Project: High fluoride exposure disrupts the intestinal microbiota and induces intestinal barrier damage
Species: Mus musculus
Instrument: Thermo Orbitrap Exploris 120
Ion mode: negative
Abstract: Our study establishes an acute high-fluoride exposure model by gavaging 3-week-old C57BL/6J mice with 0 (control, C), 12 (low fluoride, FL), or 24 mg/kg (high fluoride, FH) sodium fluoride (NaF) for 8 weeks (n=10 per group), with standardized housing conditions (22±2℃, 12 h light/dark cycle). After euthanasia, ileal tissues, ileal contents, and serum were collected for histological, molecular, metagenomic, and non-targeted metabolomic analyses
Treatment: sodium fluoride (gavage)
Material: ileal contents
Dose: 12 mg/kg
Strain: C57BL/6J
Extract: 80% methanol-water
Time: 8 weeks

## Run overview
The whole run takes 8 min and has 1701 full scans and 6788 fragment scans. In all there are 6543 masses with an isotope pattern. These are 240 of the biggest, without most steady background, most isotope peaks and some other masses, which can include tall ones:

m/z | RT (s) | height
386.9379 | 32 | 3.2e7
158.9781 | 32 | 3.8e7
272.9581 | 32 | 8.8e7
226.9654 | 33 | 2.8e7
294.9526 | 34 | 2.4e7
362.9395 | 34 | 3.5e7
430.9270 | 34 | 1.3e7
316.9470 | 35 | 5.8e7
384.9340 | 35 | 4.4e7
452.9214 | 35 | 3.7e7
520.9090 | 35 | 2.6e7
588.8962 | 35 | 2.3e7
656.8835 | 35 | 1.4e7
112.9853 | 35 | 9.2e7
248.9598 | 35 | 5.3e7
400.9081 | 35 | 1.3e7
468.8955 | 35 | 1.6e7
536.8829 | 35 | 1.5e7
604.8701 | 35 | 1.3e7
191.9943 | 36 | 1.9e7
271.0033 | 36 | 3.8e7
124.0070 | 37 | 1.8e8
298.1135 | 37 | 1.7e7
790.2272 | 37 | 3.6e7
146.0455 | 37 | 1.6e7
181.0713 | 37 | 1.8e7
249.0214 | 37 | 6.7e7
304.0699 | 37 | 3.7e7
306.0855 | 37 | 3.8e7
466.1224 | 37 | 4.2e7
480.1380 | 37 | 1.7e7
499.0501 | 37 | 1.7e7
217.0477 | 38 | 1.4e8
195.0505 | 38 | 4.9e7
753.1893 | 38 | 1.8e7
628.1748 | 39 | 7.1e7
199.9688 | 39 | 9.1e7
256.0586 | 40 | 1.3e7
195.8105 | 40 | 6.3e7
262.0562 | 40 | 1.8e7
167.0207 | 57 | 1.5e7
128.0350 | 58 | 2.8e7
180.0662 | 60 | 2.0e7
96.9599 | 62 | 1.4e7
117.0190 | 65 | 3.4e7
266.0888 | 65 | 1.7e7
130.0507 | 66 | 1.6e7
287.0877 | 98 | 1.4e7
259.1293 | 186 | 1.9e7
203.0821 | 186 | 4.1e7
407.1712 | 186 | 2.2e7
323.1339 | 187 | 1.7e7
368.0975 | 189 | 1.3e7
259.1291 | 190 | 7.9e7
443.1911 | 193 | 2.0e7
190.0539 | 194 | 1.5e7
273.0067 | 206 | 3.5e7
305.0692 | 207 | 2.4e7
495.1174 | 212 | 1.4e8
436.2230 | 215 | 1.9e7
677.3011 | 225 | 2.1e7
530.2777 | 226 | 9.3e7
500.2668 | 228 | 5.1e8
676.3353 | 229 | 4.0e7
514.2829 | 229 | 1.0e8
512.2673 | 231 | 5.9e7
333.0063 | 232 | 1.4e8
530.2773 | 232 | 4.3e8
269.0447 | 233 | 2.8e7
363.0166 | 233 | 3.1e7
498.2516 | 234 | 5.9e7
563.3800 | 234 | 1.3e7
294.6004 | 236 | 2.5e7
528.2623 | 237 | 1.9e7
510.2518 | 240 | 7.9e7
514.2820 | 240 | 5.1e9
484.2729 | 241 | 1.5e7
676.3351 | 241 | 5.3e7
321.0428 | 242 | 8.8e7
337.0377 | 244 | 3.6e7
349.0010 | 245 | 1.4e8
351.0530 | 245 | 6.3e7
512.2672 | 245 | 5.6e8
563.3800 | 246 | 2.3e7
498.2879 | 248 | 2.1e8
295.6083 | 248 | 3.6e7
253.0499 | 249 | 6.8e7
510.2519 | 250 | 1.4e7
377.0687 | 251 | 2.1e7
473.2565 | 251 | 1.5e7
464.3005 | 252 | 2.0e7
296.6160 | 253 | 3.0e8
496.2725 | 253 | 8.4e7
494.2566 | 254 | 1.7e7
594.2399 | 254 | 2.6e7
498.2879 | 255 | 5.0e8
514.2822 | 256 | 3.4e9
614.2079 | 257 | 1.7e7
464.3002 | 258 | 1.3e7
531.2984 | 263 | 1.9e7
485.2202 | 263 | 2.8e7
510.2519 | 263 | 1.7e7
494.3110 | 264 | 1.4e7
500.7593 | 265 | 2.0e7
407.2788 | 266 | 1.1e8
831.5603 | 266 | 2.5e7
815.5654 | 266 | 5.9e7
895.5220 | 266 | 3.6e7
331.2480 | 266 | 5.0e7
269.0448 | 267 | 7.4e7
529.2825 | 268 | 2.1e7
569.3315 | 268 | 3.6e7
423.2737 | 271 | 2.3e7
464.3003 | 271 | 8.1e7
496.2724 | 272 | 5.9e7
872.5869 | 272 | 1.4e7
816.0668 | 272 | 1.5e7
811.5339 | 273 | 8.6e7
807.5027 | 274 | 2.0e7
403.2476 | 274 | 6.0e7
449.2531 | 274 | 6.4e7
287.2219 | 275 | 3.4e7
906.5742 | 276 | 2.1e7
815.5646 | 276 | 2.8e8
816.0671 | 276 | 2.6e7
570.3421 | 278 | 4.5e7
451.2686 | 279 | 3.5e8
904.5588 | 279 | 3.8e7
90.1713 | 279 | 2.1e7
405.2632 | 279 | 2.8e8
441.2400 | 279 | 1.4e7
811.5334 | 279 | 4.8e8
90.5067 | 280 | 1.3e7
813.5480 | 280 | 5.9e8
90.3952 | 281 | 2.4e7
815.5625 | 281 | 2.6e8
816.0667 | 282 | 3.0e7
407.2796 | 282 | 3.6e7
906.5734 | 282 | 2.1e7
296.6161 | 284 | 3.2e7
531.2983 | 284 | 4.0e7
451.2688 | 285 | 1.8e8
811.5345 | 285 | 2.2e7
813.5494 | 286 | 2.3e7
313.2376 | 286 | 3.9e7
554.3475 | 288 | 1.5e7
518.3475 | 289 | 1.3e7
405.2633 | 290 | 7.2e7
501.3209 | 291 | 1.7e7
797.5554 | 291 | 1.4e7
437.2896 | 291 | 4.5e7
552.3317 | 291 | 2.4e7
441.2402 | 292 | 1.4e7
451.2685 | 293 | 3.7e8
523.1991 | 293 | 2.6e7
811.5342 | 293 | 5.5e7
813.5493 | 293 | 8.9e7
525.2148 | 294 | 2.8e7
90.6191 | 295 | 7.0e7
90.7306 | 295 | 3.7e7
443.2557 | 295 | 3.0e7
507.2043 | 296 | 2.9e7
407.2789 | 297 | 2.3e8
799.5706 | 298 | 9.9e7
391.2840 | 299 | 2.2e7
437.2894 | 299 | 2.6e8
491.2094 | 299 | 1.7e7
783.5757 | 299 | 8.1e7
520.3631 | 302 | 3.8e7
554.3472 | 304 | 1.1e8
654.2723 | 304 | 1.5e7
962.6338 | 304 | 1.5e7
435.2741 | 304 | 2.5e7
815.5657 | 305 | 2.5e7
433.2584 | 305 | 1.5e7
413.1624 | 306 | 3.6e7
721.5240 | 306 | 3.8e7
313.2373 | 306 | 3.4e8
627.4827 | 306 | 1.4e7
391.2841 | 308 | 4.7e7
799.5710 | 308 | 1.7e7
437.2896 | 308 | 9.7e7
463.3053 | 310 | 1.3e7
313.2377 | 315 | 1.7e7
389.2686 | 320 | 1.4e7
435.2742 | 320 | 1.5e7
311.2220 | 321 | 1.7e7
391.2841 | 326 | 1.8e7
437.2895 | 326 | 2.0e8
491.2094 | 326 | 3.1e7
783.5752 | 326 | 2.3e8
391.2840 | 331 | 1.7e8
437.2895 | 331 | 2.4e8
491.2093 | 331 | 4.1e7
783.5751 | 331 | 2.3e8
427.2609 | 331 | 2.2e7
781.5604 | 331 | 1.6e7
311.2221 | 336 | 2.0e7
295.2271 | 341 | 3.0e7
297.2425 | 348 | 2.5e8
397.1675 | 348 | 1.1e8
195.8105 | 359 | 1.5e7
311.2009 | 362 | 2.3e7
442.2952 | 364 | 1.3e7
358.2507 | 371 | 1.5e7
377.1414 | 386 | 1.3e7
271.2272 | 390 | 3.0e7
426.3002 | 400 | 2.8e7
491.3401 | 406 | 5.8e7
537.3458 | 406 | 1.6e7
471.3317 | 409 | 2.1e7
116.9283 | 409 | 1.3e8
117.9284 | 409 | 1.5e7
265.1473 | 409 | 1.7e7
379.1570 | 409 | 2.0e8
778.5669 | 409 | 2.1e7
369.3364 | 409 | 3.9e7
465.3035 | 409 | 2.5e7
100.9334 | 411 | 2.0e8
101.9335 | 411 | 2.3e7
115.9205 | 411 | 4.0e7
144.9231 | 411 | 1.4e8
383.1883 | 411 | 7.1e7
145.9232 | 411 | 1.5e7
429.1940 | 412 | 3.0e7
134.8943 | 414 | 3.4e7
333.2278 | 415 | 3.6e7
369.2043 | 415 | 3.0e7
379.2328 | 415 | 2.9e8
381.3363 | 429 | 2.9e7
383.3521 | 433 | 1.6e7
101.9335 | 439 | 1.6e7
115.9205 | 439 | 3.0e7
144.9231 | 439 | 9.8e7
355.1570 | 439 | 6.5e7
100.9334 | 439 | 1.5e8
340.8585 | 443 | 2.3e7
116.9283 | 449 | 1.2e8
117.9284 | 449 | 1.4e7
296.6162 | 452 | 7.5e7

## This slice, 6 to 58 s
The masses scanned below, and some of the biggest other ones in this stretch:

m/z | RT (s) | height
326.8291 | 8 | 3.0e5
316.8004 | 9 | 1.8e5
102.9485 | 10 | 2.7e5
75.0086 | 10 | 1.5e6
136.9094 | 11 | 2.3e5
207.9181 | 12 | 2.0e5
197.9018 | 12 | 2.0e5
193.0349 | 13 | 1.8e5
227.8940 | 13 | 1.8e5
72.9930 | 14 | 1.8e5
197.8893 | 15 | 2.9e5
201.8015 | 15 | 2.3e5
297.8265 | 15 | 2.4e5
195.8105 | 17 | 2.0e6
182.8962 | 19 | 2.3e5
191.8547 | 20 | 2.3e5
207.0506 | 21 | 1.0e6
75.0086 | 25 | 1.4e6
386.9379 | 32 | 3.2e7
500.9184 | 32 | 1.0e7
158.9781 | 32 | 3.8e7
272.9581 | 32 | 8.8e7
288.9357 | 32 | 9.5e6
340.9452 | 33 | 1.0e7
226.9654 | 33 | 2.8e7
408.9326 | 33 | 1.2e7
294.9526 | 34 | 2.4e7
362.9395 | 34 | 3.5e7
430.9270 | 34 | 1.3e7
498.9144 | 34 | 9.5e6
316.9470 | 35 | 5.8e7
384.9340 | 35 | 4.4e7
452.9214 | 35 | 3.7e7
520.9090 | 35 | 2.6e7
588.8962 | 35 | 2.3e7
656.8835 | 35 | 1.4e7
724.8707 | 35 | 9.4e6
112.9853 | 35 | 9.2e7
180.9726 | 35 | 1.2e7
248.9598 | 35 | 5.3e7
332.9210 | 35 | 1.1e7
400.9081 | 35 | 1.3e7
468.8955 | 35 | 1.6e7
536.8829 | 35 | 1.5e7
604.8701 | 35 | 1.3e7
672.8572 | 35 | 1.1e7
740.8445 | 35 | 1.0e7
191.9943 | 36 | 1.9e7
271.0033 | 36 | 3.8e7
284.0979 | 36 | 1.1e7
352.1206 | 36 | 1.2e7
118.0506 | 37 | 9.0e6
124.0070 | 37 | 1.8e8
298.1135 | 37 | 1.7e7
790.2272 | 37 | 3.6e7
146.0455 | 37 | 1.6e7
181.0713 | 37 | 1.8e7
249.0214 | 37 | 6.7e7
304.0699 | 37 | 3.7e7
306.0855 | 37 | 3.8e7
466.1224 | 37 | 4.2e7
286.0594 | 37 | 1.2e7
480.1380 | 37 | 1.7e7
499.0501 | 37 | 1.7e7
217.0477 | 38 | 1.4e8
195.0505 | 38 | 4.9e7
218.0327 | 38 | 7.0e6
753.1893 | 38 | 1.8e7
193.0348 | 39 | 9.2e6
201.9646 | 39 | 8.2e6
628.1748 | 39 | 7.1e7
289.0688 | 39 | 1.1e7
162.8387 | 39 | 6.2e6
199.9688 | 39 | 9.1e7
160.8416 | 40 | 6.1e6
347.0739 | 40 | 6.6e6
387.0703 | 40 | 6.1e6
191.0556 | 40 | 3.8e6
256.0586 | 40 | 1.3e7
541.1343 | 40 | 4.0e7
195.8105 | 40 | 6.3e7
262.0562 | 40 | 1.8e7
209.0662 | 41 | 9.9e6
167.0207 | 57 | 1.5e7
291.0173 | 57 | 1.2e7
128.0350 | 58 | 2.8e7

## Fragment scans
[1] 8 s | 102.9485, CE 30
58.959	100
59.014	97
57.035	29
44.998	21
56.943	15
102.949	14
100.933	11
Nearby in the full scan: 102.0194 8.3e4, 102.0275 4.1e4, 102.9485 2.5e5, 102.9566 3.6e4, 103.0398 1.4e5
Mass differences fit CO2 to 58.959, CH2O2 to 56.943.

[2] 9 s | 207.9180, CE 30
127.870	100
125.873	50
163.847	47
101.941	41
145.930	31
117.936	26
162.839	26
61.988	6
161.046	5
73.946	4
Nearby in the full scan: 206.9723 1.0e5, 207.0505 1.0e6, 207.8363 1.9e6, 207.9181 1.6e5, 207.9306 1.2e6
Likely inorganic or metal-containing ion. The spectrum may be mixed.

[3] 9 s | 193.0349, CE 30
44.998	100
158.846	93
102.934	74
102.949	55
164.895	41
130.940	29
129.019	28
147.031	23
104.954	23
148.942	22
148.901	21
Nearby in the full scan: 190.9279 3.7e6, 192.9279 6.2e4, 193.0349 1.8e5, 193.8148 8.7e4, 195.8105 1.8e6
Tentative composition C6H9O7-. Some main peaks are unassigned, so the spectrum may be mixed. The spectrum may be mixed.

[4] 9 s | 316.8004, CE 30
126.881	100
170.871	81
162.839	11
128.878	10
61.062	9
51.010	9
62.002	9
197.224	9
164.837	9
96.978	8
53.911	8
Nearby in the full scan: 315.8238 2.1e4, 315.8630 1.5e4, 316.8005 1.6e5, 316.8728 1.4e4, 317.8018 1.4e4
Likely inorganic or metal-containing ion.

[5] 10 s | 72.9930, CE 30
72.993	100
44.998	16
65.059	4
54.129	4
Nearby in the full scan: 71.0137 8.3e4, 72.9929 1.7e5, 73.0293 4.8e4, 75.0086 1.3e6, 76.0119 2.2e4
Composition C2HO3-; not identified further.
Annotated peaks:
  44.998 = CHO2- (CO lost)
  72.993 = C2HO3- precursor
Possible structures for C2H2O3 [M-H]- (probability):
  glyoxylate, O=CC(=O)O (11%)
  something else (89%)

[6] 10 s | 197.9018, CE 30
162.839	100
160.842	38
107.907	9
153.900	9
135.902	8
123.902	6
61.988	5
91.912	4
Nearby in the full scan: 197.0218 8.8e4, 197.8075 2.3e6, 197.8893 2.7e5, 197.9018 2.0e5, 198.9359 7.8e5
Likely inorganic or metal-containing ion. The spectrum may be mixed.

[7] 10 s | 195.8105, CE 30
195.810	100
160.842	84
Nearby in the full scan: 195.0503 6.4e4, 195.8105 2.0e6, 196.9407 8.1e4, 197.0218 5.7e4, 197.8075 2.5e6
Likely inorganic or metal-containing ion. This scan alone may not settle the call.

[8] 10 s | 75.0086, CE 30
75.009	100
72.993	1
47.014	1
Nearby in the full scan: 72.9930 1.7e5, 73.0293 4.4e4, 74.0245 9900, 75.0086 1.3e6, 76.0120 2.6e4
Composition C2H3O3-; not identified further. Possibly formed in the source.

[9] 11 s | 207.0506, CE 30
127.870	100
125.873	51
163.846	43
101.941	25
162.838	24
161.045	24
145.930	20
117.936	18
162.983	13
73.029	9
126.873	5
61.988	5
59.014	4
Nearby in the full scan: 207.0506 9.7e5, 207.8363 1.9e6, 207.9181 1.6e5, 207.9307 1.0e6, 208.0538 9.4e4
Composition C7H11O7-; not identified further. Some main peaks are unassigned, so the spectrum may be mixed. The spectrum may be mixed.

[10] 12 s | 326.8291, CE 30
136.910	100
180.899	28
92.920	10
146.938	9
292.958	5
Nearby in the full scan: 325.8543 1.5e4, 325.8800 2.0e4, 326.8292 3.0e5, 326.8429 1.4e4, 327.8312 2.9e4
Likely inorganic or metal-containing ion.

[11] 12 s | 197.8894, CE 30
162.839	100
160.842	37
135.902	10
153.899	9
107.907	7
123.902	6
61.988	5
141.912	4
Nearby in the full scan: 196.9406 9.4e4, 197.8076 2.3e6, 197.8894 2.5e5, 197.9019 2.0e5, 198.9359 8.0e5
Likely inorganic or metal-containing ion. The spectrum may be mixed.

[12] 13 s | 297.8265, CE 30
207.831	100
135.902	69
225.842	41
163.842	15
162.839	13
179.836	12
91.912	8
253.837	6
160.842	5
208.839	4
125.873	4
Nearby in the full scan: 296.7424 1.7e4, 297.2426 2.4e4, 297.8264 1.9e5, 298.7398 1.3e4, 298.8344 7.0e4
Likely inorganic or metal-containing ion.

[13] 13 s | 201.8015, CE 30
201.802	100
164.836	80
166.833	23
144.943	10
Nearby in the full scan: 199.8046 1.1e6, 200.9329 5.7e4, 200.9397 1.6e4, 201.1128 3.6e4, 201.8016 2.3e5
Likely inorganic or metal-containing ion. This scan alone may not settle the call.

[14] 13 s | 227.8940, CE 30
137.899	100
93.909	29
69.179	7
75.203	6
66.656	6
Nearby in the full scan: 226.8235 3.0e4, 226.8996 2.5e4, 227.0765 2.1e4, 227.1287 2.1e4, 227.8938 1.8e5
Likely inorganic or metal-containing ion. This scan alone may not settle the call.

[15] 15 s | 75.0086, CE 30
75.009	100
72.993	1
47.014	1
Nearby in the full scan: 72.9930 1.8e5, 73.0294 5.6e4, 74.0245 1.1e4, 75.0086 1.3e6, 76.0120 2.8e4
Composition C2H3O3-; not identified further. Possibly formed in the source.

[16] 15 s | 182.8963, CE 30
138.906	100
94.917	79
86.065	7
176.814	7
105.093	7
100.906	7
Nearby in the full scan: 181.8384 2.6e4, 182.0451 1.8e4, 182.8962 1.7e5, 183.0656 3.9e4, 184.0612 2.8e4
Likely inorganic or metal-containing ion.

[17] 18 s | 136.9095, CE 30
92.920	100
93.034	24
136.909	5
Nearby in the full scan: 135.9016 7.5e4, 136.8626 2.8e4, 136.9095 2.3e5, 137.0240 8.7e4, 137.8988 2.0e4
Mass differences fit CO2 to 92.920.

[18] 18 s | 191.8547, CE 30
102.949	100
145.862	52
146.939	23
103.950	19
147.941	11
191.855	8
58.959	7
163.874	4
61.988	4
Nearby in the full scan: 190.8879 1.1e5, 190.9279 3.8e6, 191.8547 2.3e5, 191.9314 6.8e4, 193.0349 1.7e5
Likely inorganic or metal-containing ion.

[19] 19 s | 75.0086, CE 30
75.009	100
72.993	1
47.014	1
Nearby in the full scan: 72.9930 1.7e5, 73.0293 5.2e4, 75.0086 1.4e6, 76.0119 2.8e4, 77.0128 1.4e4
Composition C2H3O3-; not identified further. Possibly formed in the source.

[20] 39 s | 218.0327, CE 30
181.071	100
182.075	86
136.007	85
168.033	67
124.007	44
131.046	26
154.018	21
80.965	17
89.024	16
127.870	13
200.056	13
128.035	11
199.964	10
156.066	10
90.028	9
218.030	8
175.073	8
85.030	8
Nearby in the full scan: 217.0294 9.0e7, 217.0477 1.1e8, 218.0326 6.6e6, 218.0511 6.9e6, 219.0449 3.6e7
Not annotated. The spectrum may be mixed.

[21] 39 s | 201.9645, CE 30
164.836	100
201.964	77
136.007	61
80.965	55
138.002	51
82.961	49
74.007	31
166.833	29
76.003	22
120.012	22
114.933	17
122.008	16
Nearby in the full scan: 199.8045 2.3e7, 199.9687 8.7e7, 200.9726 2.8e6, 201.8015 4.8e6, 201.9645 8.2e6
Tentative composition C3H5FNO4S2-.

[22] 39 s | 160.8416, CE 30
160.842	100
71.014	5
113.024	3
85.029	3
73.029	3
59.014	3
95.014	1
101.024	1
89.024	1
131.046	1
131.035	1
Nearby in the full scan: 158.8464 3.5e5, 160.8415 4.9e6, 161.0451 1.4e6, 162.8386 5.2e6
Unknown.

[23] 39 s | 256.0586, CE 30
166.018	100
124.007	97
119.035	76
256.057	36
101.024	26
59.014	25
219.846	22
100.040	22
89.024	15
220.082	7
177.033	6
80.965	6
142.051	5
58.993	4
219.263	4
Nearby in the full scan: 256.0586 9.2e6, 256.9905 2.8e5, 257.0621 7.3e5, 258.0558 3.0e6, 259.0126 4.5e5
Composition C8H15ClNO6-; not identified further. Likely class: Organooxygen compounds.
Annotated peaks:
  59.014 = C2H3O2- (C6H12ClNO4 lost)
  89.024 = C3H5O3- (C5H10ClNO3 lost)
  100.040 = C4H6NO2- (C4H9ClO4 lost)
  101.024 = C4H5O3- (C4H10ClNO3 lost)
  119.035 = C4H7O4- (C4H8ClNO2 lost)
  124.007 = C7H5Cl-•
  142.051 = C6H8NO3-
  220.082 = C8H14NO6- (HCl lost)
  256.057 = C8H15ClNO6- precursor

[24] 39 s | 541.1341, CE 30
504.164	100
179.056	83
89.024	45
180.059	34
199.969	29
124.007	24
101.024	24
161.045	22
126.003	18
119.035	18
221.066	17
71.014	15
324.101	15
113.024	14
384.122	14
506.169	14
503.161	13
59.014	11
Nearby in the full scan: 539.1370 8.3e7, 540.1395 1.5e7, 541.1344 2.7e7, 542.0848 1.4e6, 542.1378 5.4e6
Unknown.

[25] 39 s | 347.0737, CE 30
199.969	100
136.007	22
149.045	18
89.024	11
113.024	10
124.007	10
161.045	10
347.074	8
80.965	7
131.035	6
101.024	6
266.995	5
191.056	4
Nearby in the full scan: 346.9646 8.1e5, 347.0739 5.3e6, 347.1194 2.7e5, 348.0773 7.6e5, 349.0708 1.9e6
No confident match or formula.

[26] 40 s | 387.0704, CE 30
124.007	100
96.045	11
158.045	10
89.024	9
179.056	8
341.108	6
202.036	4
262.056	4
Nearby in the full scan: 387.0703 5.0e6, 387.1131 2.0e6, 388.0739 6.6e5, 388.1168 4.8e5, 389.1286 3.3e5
Tentative formulas, best first: C13H16N4O8P- 0.58; C11H19N2O11S- 0.41. If right, neutral C13H17N4O8P, [M-H]-. Assuming C13H16N4O8P-: assigned product ions: 158.045 C6H8NO4-, 96.045 C5H6NO-, 89.024 C3H5O3-.

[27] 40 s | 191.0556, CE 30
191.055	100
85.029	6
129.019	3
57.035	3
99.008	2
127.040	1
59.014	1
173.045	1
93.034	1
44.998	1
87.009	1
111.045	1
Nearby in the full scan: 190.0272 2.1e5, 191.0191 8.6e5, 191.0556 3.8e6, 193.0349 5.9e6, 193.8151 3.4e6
Likely formula C7H12O6 ([M-H]-, ion C7H11O6-).
Annotated peaks:
  44.998 = CHO2- (C6H10O4 lost)
  57.035 = C3H5O- (C4H6O5 lost)
  59.014 = C2H3O2- (C5H8O4 lost)
  85.029 = C4H5O2- (C3H6O4 lost)
  87.009 = C3H3O3- (C4H8O3 lost)
  93.034 = C6H5O-
  99.008 = C4H3O3- (C3H8O3 lost)
  111.045 = C6H7O2- (CH4O4 lost)
  127.040 = C6H7O3- (CH2O2 + H2O lost)
  129.019 = C5H5O4- (C2H6O2 lost)
  173.045 = C7H9O5- (H2O lost)
  191.055 = C7H11O6- precursor
Possible structures for C7H12O6 [M-H]- (probability):
  Quinic acid, O=C(O)C1(O)CC(O)C(O)C(O)C1 (32%)
  3,4,5-trihydroxy-6-methyloxane-2-carboxylic acid, CC1OC(C(=O)O)C(O)C(O)C1O (8%)
  3,4-dihydroxy-5-(1-hydroxyethyl)oxolane-3-carboxylic acid, CC(O)C1OCC(O)(C(=O)O)C1O (7%)
  2,4,5-trihydroxy-6-methyloxane-2-carboxylic acid, CC1OC(O)(C(=O)O)CC(O)C1O (6%)
  CC1OC(C(O)C(=O)O)C(O)C1O (in silico) (3%)
  something else (44%)

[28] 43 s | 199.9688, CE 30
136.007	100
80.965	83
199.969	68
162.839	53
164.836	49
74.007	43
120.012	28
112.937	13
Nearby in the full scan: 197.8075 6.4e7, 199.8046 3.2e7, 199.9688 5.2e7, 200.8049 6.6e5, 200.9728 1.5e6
Composition C3H6NO5S2-; not identified further. Likely class: Carboxylic acids and derivatives.
Annotated peaks:
  74.007 = C2H4NS- (CH2O5S lost)
  80.965 = HO3S- (C3H5NO2S lost)
  112.937 = HO3S2- (C3H5NO2 lost)
  120.012 = C3H6NO2S- (SO3 lost)
  136.007 = C3H6NO3S- (O2S lost)
  199.969 = C3H6NO5S2- precursor

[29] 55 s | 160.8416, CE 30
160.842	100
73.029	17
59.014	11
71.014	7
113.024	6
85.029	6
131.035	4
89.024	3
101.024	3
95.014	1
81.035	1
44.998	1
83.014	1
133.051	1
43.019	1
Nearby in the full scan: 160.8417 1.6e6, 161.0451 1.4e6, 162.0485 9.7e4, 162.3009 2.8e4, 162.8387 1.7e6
No annotation.

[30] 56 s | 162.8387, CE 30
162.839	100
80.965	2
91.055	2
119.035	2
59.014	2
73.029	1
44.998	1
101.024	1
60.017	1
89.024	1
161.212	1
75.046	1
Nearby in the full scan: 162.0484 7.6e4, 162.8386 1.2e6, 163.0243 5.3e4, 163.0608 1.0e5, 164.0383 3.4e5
No confident match or formula.

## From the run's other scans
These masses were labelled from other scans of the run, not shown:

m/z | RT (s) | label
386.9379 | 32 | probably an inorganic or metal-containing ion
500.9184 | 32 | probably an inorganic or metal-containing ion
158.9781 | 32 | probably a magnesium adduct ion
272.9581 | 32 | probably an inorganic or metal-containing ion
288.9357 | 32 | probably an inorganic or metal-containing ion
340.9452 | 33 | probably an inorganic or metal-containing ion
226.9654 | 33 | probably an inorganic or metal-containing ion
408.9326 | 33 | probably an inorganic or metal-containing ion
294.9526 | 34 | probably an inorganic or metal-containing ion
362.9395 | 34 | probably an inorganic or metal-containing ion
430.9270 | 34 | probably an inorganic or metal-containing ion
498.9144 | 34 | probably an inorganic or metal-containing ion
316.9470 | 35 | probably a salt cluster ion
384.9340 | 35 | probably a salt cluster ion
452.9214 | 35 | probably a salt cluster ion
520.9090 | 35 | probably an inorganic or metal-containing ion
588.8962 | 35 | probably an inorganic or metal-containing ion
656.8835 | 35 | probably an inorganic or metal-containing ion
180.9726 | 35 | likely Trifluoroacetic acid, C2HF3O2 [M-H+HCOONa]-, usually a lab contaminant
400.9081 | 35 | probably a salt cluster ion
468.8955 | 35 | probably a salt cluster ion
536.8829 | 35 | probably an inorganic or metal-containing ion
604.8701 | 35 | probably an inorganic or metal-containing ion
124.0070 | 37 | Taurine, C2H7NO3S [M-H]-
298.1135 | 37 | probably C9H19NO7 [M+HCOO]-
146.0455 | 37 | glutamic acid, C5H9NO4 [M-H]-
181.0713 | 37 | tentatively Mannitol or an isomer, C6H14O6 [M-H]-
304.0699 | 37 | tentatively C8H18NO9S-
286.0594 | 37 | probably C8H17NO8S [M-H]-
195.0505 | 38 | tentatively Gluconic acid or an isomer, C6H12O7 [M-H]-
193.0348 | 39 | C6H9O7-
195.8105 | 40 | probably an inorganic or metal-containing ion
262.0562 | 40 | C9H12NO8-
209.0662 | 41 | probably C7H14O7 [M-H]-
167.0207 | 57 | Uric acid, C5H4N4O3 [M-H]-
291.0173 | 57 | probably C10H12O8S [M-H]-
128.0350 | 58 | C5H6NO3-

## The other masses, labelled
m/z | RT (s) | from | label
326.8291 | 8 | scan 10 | probably an inorganic or metal-containing ion
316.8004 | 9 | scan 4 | probably an inorganic or metal-containing ion
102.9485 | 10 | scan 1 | unknown
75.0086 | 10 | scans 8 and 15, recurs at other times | probably C2H3O3- (perhaps background, or a peak's tail)
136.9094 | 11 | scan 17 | unknown
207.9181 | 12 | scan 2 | probably an inorganic or metal-containing ion
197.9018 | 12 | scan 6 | probably an inorganic or metal-containing ion
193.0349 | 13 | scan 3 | tentatively C6H9O7- (the spectrum may be mixed)
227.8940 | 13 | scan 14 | probably an inorganic or metal-containing ion
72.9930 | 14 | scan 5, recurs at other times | C2HO3- (perhaps background, or a peak's tail)
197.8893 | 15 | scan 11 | probably an inorganic or metal-containing ion
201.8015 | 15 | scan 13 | probably an inorganic or metal-containing ion
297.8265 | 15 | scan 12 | probably an inorganic or metal-containing ion
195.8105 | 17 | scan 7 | probably an inorganic or metal-containing ion
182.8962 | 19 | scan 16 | probably an inorganic or metal-containing ion
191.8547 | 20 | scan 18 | probably an inorganic or metal-containing ion
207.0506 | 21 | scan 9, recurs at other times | probably C7H11O7- (the spectrum may be mixed) (perhaps background, or a peak's tail)
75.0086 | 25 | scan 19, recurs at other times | probably C2H3O3- (perhaps background, or a peak's tail)
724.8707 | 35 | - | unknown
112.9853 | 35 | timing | probably [M-H]- of the molecule that gives 180.9726 (likely Trifluoroacetic acid), usually a lab contaminant
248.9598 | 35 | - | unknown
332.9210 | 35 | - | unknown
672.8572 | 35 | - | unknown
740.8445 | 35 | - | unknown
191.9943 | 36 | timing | probably [M-H+HCOONa]- of the molecule that gives 124.0070 (Taurine)
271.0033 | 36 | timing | probably [2M+Na-2H]- of the molecule that gives 124.0070 (Taurine)
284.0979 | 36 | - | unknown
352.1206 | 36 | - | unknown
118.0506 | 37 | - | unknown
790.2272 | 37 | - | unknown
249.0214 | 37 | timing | probably [2M-H]- of the molecule that gives 124.0070 (Taurine)
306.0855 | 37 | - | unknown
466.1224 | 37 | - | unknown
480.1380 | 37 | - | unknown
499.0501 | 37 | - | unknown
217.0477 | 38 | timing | probably [M+Cl]- of the molecule that gives 181.0713 (tentatively Mannitol or an isomer)
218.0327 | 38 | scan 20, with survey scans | probably an isotope peak of 215.0322
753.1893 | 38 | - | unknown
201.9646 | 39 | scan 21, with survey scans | probably an isotope peak of 199.9688, and not the ion that its scan alone suggests
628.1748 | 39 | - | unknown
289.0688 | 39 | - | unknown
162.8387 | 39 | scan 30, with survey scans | probably an isotope peak of 160.8416
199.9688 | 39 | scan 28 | C3H6NO5S2-
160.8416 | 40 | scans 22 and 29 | unknown
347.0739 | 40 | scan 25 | unknown
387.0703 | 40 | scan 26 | unknown
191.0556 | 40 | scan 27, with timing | probably [M-H-H2O]- of the molecule that gives 209.0662 (C7H14O7)
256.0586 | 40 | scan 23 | C8H15ClNO6-
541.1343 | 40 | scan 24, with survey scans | probably an isotope peak of 539.1370

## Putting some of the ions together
- At 35 s, 2 masses probably come from one molecule, likely Trifluoroacetic acid (C2HF3O2), usually a lab contaminant: 180.9726 [M-H+HCOONa]- and 112.9853 [M-H]-.
- At 37 s, 4 masses probably come from one molecule, Taurine (C2H7NO3S): 124.0070 [M-H]-, 191.9943 [M-H+HCOONa]-, 249.0214 [2M-H]- and 271.0033 [2M+Na-2H]-.
- At 37 s, 2 masses probably come from one molecule, tentatively Mannitol or an isomer (C6H14O6): 181.0713 [M-H]- and 217.0477 [M+Cl]-.
- At 41 s, 2 masses probably come from one molecule, C7H14O7: 209.0662 [M-H]- and 191.0556 [M-H-H2O]-.